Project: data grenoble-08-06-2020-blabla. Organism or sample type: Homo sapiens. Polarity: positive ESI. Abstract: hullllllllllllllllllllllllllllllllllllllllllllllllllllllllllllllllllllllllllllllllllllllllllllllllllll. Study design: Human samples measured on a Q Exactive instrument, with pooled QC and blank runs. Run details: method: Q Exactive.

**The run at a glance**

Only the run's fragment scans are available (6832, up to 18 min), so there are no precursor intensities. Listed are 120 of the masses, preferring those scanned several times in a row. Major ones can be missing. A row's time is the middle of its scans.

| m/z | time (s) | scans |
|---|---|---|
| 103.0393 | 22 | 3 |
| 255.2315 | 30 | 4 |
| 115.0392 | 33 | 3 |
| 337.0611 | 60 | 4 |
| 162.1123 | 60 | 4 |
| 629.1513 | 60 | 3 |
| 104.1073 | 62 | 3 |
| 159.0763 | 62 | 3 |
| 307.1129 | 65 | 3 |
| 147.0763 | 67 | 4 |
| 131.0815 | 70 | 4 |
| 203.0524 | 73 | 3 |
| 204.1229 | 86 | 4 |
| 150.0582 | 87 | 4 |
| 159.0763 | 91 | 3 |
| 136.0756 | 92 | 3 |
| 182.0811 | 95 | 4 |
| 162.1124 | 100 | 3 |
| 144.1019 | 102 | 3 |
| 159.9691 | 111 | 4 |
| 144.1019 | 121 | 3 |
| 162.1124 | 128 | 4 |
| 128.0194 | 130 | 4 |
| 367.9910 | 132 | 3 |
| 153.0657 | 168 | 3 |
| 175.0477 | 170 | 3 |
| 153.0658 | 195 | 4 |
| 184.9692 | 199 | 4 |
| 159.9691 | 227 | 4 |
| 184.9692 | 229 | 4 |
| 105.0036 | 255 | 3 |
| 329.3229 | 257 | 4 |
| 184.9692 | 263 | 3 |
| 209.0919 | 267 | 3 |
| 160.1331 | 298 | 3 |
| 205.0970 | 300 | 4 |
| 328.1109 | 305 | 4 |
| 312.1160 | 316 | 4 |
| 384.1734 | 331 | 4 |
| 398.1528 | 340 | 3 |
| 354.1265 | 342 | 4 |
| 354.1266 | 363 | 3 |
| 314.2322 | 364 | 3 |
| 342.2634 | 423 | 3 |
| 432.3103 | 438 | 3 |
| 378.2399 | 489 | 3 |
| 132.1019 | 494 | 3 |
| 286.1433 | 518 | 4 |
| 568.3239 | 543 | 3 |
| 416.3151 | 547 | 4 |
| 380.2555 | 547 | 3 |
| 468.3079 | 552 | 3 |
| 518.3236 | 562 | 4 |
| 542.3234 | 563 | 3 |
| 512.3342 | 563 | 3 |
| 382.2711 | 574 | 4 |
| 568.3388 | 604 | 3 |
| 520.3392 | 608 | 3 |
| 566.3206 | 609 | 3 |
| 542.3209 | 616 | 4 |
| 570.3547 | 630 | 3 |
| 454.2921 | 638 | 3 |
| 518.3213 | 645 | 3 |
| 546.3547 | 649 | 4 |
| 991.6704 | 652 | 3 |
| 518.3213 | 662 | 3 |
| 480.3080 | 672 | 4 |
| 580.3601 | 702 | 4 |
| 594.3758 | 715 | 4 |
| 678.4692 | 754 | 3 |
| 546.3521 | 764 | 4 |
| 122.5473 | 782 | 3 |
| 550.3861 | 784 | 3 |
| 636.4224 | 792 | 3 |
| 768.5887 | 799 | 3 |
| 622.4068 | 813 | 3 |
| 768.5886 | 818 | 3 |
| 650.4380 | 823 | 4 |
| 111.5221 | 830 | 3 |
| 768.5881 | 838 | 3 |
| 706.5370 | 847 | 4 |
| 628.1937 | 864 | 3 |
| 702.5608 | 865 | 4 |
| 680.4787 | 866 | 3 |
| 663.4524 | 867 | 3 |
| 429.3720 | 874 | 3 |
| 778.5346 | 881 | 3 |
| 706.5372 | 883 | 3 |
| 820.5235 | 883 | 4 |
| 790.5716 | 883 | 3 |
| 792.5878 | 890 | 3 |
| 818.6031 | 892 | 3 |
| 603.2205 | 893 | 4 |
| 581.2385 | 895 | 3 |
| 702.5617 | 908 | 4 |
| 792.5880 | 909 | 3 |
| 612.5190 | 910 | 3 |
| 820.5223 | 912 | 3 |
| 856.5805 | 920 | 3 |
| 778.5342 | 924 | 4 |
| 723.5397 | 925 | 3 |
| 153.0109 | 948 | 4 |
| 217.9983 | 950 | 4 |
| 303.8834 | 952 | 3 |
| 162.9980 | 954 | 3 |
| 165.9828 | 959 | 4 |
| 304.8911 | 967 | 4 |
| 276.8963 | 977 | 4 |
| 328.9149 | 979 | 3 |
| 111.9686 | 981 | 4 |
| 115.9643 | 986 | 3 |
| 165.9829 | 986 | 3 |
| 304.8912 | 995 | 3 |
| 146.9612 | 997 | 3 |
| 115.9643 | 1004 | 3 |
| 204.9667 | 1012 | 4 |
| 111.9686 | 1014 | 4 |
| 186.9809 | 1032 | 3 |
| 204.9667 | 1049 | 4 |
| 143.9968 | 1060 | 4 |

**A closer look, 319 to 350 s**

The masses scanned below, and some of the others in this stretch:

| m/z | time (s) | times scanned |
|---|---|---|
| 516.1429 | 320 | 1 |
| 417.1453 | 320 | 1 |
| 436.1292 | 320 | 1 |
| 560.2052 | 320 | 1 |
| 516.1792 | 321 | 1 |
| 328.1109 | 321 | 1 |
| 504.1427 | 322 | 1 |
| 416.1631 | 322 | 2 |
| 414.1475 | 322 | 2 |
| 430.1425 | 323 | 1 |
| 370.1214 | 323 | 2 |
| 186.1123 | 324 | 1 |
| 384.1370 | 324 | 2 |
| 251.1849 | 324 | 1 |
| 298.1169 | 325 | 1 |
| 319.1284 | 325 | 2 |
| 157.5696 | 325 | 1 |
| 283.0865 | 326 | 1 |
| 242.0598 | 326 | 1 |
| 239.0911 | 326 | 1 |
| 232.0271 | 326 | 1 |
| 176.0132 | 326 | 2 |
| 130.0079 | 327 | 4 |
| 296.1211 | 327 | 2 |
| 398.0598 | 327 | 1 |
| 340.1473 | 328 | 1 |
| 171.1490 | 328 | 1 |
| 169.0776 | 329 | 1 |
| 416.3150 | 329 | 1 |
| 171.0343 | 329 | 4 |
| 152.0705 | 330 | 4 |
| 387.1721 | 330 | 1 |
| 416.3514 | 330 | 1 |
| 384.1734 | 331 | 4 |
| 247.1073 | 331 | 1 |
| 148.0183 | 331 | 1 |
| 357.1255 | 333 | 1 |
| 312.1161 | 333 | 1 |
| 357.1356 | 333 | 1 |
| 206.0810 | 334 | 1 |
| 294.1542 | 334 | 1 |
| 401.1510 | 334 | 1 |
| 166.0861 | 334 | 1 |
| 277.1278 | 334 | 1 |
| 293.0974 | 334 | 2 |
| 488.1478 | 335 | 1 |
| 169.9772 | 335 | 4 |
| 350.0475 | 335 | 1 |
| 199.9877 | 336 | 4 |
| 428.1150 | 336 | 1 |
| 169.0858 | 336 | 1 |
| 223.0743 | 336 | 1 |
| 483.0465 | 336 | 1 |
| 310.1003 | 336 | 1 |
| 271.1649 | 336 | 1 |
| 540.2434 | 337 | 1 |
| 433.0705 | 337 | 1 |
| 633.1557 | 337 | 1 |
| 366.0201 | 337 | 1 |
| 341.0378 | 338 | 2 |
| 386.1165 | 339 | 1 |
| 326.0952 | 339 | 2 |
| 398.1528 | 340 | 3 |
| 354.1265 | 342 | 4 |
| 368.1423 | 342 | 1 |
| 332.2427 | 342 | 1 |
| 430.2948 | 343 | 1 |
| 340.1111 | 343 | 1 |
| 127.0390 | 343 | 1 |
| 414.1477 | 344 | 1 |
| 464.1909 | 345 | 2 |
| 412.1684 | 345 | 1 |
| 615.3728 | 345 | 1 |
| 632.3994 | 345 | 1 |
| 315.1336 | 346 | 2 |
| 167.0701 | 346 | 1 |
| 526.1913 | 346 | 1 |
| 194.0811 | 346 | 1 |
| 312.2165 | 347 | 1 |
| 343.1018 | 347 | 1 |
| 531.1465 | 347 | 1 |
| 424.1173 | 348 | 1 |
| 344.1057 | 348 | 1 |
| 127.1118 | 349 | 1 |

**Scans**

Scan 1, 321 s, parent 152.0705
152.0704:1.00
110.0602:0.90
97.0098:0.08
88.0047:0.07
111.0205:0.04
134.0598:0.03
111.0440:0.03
Putatively Acetaminophen (C8H9NO2, [M+H]+): CC(=O)Nc1ccc(O)cc1 The isomer 3-Acetamidophenol (CC(=O)Nc1cccc(O)c1) fits about as well.
Peak formulas, by exact mass:
152.0704 C8H10NO2+ precursor
134.0598 C8H8NO+ (H2O lost)
111.0440 C6H7O2+ (C2H3N lost)
110.0602 C6H8NO+ (C2H2O lost)

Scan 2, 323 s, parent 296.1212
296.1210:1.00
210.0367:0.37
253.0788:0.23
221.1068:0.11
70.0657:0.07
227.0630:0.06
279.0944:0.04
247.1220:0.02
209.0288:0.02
Composition C17H18N3S+; not identified further.

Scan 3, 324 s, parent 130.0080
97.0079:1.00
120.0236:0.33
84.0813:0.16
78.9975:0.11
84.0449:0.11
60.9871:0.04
Probably not a sample metabolite as such: aluminium adduct ion, AlC3H5NO3+.

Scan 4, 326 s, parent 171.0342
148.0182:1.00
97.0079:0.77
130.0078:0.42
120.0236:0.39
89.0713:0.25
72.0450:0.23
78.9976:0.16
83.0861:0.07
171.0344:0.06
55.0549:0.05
No confident formula. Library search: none.

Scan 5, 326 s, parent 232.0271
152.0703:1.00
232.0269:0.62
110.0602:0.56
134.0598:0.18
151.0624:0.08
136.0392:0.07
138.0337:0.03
Tentatively Paracetamol sulfate, CC(=O)Nc1ccc(OS(=O)(=O)O)cc1 (C8H9NO5S, [M+H]+).
Chance of each structure for C8H9NO5S [M+H]+:
0.56 Paracetamol sulfate, CC(=O)Nc1ccc(OS(=O)(=O)O)cc1
0.44 not listed
Peak formulas, by exact mass:
232.0269 C8H10NO5S+ precursor
152.0703 C8H10NO2+ (SO3 lost)
136.0392 C7H6NO2+ (CH4O3S lost)
134.0598 C8H8NO+ (H2O4S lost)
110.0602 C6H8NO+ (C2H2O4S lost)

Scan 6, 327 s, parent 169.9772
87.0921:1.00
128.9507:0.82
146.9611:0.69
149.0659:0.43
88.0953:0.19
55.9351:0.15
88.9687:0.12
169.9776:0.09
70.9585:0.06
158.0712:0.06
Likely inorganic or metal-containing ion.

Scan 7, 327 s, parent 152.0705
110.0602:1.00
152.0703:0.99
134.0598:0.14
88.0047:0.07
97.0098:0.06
Composition C8H10NO2+; not identified further. Possibly formed in the source.
Peak formulas, by exact mass:
152.0703 C8H10NO2+ precursor
134.0598 C8H8NO+ (H2O lost)
110.0602 C6H8NO+ (C2H2O lost)

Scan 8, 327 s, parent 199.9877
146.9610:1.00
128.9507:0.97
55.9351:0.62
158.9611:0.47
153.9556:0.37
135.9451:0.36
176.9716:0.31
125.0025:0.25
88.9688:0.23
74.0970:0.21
Likely inorganic or metal-containing ion.

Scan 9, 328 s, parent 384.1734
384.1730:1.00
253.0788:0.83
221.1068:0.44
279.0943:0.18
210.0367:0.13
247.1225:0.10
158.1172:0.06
Quetiapine, OCCOCCN1CCN(C2=Nc3ccccc3Sc3ccccc32)CC1; C21H25N3O2S, [M+H]+. No standard was run.

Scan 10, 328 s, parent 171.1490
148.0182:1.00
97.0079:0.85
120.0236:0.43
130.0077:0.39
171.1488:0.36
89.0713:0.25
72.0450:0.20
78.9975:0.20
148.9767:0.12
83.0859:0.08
C9H19N2O+; most likely C9H18N2O as [M+H]+. No structure assigned. Much of the strong signal is not assigned to this ion.

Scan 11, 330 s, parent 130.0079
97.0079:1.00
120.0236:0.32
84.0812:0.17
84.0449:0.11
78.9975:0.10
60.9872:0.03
Probably not a sample metabolite as such: aluminium adduct ion, AlC3H5NO3+.

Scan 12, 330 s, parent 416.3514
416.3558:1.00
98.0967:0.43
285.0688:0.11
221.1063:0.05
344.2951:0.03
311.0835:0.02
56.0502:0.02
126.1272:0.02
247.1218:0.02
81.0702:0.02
Tentatively Hupehenine, CC1CCC2C(C)C3CCC4C(CC5C4CC(O)C4CC(O)CCC45C)C3CN2C1 or a related isomer (C27H45NO2, [M+H]+).
Chance of each structure for C27H45NO2 [M+H]+:
0.47 Hupehenine, CC1CCC2C(C)C3CCC4C(CC5C4CC(O)C4CC(O)CCC45C)C3CN2C1
0.15 Teinemine, CC1CCC(C(C)C2C(O)CC3C4CC=C5CC(O)CCC5(C)C4CCC32C)NC1
0.38 not listed
Peak formulas, by exact mass:
416.3558 C27H46NO2+ precursor
344.2951 C23H38NO+ (C4H8O lost)
98.0967 C6H12N+
56.0502 C3H6N+

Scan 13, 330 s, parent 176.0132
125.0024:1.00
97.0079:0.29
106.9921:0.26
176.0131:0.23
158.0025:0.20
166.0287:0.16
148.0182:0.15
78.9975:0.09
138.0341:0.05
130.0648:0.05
Neutral losses: H2O to 158.0025, CO to 148.0182. No confident formula. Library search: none.

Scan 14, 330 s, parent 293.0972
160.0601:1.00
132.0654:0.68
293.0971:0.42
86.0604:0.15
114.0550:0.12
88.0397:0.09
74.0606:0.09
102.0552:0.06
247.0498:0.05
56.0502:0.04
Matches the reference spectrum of EDTA. Formula C10H16N2O8, ion [M+H]+, structure O=C(O)CN(CCN(CC(=O)O)CC(=O)O)CC(=O)O. Regioisomers cannot be ruled out by MS2.
Peak formulas, by exact mass:
293.0971 C10H17N2O8+ precursor
160.0601 C6H10NO4+ (*CCN(CC(=O)O)CC(=O)O)
132.0654 C5H10NO3+ (C5H7NO5 lost)
114.0550 C5H8NO2+ (C5H9NO6 lost)
102.0552 C4H8NO2+ (C6H9NO6 lost)
88.0397 C3H6NO2+
86.0604 C4H8NO+
74.0606 C3H8NO+
56.0502 C3H6N+

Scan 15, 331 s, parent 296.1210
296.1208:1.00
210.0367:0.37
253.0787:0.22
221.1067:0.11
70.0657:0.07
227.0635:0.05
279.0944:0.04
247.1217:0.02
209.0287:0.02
c1ccc2c(c1)N=C(N1CCNCC1)c1ccccc1S2; C17H17N3S, [M+H]+. No standard was run.

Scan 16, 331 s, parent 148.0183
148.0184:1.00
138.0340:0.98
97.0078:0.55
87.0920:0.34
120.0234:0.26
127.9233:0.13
Neutral losses: CO to 120.0234. No confident formula. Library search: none.

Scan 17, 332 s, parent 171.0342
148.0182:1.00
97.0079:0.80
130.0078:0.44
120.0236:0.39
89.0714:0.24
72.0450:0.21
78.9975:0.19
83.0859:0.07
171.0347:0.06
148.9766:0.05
No confident formula. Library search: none.

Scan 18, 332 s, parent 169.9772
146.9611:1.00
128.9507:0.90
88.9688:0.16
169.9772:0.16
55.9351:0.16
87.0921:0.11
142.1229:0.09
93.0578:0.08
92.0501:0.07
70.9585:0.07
Likely inorganic or metal-containing ion.

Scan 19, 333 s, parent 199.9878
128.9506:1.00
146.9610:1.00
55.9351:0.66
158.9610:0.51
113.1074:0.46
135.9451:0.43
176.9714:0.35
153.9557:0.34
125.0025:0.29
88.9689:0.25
Likely inorganic or metal-containing ion.

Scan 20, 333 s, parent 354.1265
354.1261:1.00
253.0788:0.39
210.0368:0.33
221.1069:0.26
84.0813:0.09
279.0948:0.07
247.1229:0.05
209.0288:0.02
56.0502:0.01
C19H20N3O2S+; most likely C19H19N3O2S as [M+H]+. No structure assigned.
Chance of each structure for C19H19N3O2S [M+H]+:
0.20 O=C(O)CN1CCN(C2=Nc3ccccc3Sc3ccccc32)CC1 (in silico)
0.80 not listed
Peak formulas, by exact mass:
354.1261 C19H20N3O2S+ precursor
279.0948 C17H15N2S+ (C2H5NO2 lost)
247.1229 C17H15N2+ (C2H5NO2S lost)
221.1069 C15H13N2+ (C4H7NO2S lost)
210.0368 C13H8NS+ (C6H12N2O2 lost)
84.0813 C5H10N+

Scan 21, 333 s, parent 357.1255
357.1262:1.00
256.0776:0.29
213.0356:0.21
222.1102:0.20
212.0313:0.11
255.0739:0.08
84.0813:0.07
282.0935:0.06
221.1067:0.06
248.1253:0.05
Neutral losses: C2H5NO2 to 282.0935. Fragments with one fitting formula: 84.0813 C5H10N+. No confident formula. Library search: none.

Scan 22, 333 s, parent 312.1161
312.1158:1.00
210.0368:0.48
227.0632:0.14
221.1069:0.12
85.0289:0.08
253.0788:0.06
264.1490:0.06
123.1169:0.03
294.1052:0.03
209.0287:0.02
Tentatively 6-piperazin-1-ylbenzo[b][1,4]benzothiazepine 11-oxide, O=S1c2ccccc2N=C(N2CCNCC2)c2ccccc21 (C17H17N3OS, [M+H]+). Likely class: Benzothiazepines.
Chance of each structure for C17H17N3OS [M+H]+:
0.50 6-piperazin-1-ylbenzo[b][1,4]benzothiazepine 11-oxide, O=S1c2ccccc2N=C(N2CCNCC2)c2ccccc21
0.03 ON1CCN(C2=Nc3ccccc3Sc3ccccc32)CC1 (in silico)
0.47 not listed
Peak formulas, by exact mass:
312.1158 C17H18N3OS+ precursor
210.0368 C13H8NS+ (C4H10N2O lost)

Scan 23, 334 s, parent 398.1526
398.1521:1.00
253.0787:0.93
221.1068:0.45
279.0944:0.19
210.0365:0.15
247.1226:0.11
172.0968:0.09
Composition C21H24N3O3S+; not identified further.

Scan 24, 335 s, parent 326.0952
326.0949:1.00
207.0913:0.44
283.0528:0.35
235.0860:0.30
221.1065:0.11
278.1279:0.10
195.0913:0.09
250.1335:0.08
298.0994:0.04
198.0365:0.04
Tentative composition C17H16N3O2S+.

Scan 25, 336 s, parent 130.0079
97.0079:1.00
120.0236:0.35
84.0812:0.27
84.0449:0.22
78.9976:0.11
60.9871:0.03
Probably not a sample metabolite as such: aluminium adduct ion, AlC3H5NO3+.

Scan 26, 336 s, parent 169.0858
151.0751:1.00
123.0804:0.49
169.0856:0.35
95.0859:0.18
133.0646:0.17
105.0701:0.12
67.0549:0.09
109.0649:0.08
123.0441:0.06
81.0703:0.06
C9H13O3+; most likely C9H12O3 as [M+H]+. No structure assigned.
Chance of each structure for C9H12O3 [M+H]+:
0.18 Epoxyoxophorone, CC1(C)CC(=O)C2OC2(C)C1=O
0.82 not listed
Peak formulas, by exact mass:
169.0856 C9H13O3+ precursor
151.0751 C9H11O2+ (H2O lost)
133.0646 C9H9O+ (2 H2O lost)
123.0804 C8H11O+ (CH2O2 lost)
123.0441 C7H7O2+ (C2H6O lost)
109.0649 C7H9O+ (C2H4O2 lost)
105.0701 C8H9+ (CH2O2 + H2O lost)
95.0859 C7H11+ (C2H2O3 lost)
81.0703 C6H9+ (C3H4O3 lost)
67.0549 C5H7+ (C4H6O3 lost)

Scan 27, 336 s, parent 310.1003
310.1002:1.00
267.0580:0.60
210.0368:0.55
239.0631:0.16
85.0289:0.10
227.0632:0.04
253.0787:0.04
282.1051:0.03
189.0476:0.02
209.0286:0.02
Tentative composition C17H16N3OS+. This ion alone may not settle the call.

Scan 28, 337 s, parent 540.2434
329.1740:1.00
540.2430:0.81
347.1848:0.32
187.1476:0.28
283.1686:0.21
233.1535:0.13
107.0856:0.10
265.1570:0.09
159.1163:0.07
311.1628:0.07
C26H38NO11+; most likely C26H34O11 as [M+NH4]+. No structure assigned.

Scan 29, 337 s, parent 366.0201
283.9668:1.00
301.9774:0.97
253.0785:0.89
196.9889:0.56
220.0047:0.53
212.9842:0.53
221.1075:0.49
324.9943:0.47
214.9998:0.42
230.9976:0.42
Formula candidates: C16H11Cl2FN3O2+, score 0.42. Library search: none.

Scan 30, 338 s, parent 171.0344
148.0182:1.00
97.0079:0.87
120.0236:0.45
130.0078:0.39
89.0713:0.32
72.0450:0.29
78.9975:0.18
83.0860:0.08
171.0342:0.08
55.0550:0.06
No confident formula. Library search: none.

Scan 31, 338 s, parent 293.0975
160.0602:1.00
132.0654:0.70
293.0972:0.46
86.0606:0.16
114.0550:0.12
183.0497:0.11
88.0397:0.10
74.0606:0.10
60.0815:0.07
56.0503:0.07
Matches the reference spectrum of EDTA. Formula C10H16N2O8, ion [M+H]+, structure O=C(O)CN(CCN(CC(=O)O)CC(=O)O)CC(=O)O. Stereochemistry is not determined.
Peak formulas, by exact mass:
293.0972 C10H17N2O8+ precursor
160.0602 C6H10NO4+ (*CCN(CC(=O)O)CC(=O)O)
132.0654 C5H10NO3+ (C5H7NO5 lost)
114.0550 C5H8NO2+ (C5H9NO6 lost)
88.0397 C3H6NO2+
86.0606 C4H8NO+
74.0606 C3H8NO+
56.0503 C3H6N+

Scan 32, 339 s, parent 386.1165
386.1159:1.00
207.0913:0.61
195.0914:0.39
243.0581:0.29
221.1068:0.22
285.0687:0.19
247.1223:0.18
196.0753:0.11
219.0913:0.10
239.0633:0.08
Tentative composition C19H20N3O4S+.
Chance of each structure for C19H19N3O4S [M+H]+:
0.06 O=C(O)CN1CCN(C2=Nc3ccccc3S(=O)(=O)c3ccccc32)CC1 (in silico)
0.05 O=C(O)C[N+]1([O-])CCN(C2=Nc3ccccc3[S+]([O-])c3ccccc32)CC1 (in silico)
0.89 not listed
Peak formulas, by exact mass:
386.1159 C19H20N3O4S+ precursor
219.0913 C15H11N2+ (C4H9NO4S lost)
207.0913 C14H11N2+ (C5H9NO4S lost)
195.0914 C13H11N2+ (C6H9NO4S lost)

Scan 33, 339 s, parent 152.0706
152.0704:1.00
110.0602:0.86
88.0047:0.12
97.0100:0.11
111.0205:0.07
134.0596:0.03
Acetaminophen, CC(=O)Nc1ccc(O)cc1; C8H9NO2, [M+H]+. No standard was run.
Chance of each structure for C8H9NO2 [M+H]+:
0.96 Acetaminophen, CC(=O)Nc1ccc(O)cc1
0.04 not listed
Peak formulas, by exact mass:
152.0704 C8H10NO2+ precursor
110.0602 C6H8NO+ (C2H2O lost)

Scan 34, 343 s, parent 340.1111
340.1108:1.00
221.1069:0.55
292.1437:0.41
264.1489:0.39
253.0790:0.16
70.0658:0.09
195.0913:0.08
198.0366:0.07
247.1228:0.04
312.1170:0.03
Fragments with one fitting formula: 70.0658 C4H8N+. No confident formula. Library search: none.

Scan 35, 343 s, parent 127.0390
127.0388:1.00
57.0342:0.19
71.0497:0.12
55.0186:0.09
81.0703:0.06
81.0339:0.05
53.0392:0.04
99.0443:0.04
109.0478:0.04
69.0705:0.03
Composition C6H7O3+; not identified further.
Peak formulas, by exact mass:
127.0388 C6H7O3+ precursor
99.0443 C5H7O2+ (CO lost)
81.0339 C5H5O+ (CH2O2 lost)
71.0497 C4H7O+ (C2O2 lost)
57.0342 C3H5O+ (C3H2O2 lost)
55.0186 C3H3O+ (C3H4O2 lost)
53.0392 C4H5+ (C2H2O3 lost)

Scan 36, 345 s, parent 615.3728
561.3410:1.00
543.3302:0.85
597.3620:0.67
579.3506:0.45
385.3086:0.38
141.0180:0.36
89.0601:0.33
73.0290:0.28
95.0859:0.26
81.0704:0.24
C32H55O11+; most likely C32H54O11 as [M+H]+. No structure assigned.
Peak formulas, by exact mass:
141.0180 C6H5O4+
95.0859 C7H11+
89.0601 C4H9O2+
81.0704 C6H9+
73.0290 C3H5O2+

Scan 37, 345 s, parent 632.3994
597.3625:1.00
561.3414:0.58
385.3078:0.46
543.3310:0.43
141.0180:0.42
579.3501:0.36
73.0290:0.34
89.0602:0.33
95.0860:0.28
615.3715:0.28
Comes out with scan 36, and the two masses fit one molecule, C32H54O11, as [M+H]+ there and [M+NH4]+ here. That would make the ion C32H58NO11+.
Peak formulas, by exact mass:
141.0180 C6H5O4+
95.0860 C7H11+
89.0602 C4H9O2+
73.0290 C3H5O2+

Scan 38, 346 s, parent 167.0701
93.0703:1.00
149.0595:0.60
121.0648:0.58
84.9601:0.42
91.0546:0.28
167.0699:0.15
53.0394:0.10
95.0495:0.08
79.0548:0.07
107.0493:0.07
Composition C9H11O3+; not identified further.
Peak formulas, by exact mass:
167.0699 C9H11O3+ precursor
149.0595 C9H9O2+ (H2O lost)
121.0648 C8H9O+ (CH2O2 lost)
107.0493 C7H7O+ (C2H4O2 lost)
95.0495 C6H7O+ (C3H4O2 lost)
93.0703 C7H9+ (C2H2O3 lost)
91.0546 C7H7+ (C2H4O3 lost)
79.0548 C6H7+ (C3H4O3 lost)
53.0394 C4H5+ (C5H6O3 lost)

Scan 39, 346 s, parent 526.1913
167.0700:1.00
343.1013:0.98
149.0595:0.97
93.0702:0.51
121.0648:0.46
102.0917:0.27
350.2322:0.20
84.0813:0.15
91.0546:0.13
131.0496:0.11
Composition C24H32NO12+; not identified further.
Peak formulas, by exact mass:
167.0700 C9H11O3+
149.0595 C9H9O2+
131.0496 C9H7O+
121.0648 C8H9O+
93.0702 C7H9+
91.0546 C7H7+

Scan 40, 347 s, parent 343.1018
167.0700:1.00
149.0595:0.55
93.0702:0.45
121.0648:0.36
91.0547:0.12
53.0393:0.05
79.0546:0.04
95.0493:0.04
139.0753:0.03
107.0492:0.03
Composition C15H19O9+; not identified further.
Peak formulas, by exact mass:
167.0700 C9H11O3+ (C6H8O6 lost)
149.0595 C9H9O2+ (C6H10O7 lost)
121.0648 C8H9O+
93.0702 C7H9+
91.0547 C7H7+
79.0546 C6H7+
53.0393 C4H5+

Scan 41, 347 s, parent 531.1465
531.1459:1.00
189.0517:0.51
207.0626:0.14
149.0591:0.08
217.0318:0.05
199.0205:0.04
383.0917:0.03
C24H28NaO12+; most likely C24H28O12 as [M+Na]+. No structure assigned. This ion alone may not settle the call.
Peak formulas, by exact mass:
531.1459 C24H28NaO12+ precursor
217.0318 C6H10NaO7+
207.0626 C9H12NaO4+
189.0517 C9H10NaO3+
149.0591 C9H9O2+

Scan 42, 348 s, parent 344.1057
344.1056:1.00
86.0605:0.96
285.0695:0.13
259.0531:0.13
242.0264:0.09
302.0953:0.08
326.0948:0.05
C17H18N3O3S+; most likely C17H17N3O3S as [M+H]+. No structure assigned.
Peak formulas, by exact mass:
344.1056 C17H18N3O3S+ precursor
285.0695 C15H13N2O2S+ (C2H5NO lost)
86.0605 C4H8NO+

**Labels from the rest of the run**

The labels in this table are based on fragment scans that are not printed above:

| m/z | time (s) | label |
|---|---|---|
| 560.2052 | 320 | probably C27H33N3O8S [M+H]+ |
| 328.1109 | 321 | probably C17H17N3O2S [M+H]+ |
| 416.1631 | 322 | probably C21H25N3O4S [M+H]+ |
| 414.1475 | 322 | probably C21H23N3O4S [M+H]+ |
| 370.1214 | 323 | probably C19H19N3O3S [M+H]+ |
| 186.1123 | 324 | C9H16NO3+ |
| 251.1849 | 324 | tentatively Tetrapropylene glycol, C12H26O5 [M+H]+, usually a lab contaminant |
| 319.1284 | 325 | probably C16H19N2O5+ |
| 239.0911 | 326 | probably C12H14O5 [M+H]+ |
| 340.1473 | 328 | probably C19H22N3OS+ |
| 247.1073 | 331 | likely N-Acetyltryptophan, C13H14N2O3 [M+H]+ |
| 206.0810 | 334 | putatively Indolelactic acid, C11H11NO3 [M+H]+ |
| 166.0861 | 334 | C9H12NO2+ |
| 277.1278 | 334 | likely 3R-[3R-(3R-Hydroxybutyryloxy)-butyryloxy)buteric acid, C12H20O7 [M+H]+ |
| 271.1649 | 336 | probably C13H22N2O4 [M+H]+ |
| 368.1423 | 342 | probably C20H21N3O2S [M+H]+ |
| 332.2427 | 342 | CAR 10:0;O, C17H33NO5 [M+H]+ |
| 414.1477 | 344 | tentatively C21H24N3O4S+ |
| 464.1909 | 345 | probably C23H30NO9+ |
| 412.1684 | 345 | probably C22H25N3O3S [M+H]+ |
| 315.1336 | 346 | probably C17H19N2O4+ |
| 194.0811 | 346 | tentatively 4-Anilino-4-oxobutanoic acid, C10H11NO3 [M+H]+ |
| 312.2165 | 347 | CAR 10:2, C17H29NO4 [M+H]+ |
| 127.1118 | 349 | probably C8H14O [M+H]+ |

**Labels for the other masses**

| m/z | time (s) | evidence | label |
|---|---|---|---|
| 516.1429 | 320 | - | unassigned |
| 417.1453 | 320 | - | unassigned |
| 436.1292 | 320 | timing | probably [M+Na]+ of the molecule that gives 414.1475 (C21H23N3O4S) |
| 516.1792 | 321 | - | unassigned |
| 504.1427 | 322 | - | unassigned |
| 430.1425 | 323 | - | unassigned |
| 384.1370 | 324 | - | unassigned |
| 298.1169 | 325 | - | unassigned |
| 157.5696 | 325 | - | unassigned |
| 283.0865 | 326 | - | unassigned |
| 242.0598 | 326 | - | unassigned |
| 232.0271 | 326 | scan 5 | tentatively Paracetamol sulfate, C8H9NO5S [M+H]+ |
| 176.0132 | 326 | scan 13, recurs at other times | unassigned (perhaps background, or a peak's tail) |
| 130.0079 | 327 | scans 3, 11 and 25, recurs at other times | probably an aluminium adduct ion (perhaps background, or a peak's tail) |
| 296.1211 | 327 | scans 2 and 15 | likely c1ccc2c(c1)N=C(N1CCNCC1)c1ccccc1S2, C17H17N3S [M+H]+ |
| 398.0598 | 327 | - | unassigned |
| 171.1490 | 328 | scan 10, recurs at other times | probably C9H18N2O [M+H]+ (the spectrum may be mixed) (perhaps background, or a peak's tail) |
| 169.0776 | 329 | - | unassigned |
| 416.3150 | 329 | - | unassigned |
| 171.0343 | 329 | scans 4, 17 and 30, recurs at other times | unassigned (perhaps background, or a peak's tail) |
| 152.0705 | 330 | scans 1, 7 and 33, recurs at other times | putatively Acetaminophen or an isomer, C8H9NO2 [M+H]+ (perhaps background, or a peak's tail) |
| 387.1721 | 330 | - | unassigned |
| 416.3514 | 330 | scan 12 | tentatively Hupehenine or an isomer, C27H45NO2 [M+H]+ |
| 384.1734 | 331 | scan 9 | likely Quetiapine, C21H25N3O2S [M+H]+ |
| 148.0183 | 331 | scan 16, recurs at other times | unassigned (perhaps background, or a peak's tail) |
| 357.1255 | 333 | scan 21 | unassigned |
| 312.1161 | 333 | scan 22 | tentatively 6-piperazin-1-ylbenzo[b][1,4]benzothiazepine 11-oxide, C17H17N3OS [M+H]+ |
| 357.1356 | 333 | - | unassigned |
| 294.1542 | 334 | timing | probably [M+NH4]+ of the molecule that gives 277.1278 (C12H20O7) |
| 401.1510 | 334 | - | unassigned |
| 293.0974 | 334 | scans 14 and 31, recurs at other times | putatively EDTA, C10H16N2O8 [M+H]+, usually a lab contaminant (perhaps background, or a peak's tail) |
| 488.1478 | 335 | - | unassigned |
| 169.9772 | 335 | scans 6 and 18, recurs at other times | probably an inorganic or metal-containing ion (perhaps background, or a peak's tail) |
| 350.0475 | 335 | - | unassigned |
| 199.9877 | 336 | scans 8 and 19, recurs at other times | probably an inorganic or metal-containing ion (perhaps background, or a peak's tail) |
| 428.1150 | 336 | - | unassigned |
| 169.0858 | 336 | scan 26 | probably C9H12O3 [M+H]+ |
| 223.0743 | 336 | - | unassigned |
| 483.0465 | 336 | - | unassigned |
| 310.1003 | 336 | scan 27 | tentatively C17H16N3OS+ |
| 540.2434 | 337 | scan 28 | probably C26H34O11 [M+NH4]+ |
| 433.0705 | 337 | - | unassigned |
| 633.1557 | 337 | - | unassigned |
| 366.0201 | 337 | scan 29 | unassigned |
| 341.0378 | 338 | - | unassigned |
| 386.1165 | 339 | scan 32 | tentatively C19H20N3O4S+ |
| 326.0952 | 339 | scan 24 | tentatively C17H16N3O2S+ |
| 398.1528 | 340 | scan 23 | probably C21H24N3O3S+ |
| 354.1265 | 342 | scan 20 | probably C19H19N3O2S [M+H]+ |
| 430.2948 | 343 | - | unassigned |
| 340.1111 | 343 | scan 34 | unassigned |
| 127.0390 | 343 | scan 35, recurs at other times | C6H7O3+ (perhaps background, or a peak's tail) |
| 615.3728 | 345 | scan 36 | probably C32H54O11 [M+H]+ |
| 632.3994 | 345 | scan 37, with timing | probably [M+NH4]+ of the molecule that gives 615.3728 (C32H54O11) |
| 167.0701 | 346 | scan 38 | C9H11O3+ |
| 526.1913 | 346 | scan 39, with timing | probably [M+NH4]+ of the molecule that gives 531.1465 (C24H28O12) |
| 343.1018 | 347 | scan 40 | C15H19O9+ |
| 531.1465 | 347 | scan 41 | probably C24H28O12 [M+Na]+ |
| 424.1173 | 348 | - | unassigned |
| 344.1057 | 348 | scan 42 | probably C17H17N3O3S [M+H]+ |

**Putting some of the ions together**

- At 322 s, 2 masses probably come from one molecule, C21H23N3O4S: 414.1475 [M+H]+ and 436.1292 [M+Na]+.
- At 334 s, 2 masses probably come from one molecule, likely 3R-[3R-(3R-Hydroxybutyryloxy)-butyryloxy)buteric acid (C12H20O7): 277.1278 [M+H]+ and 294.1542 [M+NH4]+.
- At 345 s, 2 masses probably come from one molecule, C32H54O11: 615.3728 [M+H]+ and 632.3994 [M+NH4]+.
- At 347 s, 2 masses probably come from one molecule, C24H28O12: 531.1465 [M+Na]+ and 526.1913 [M+NH4]+.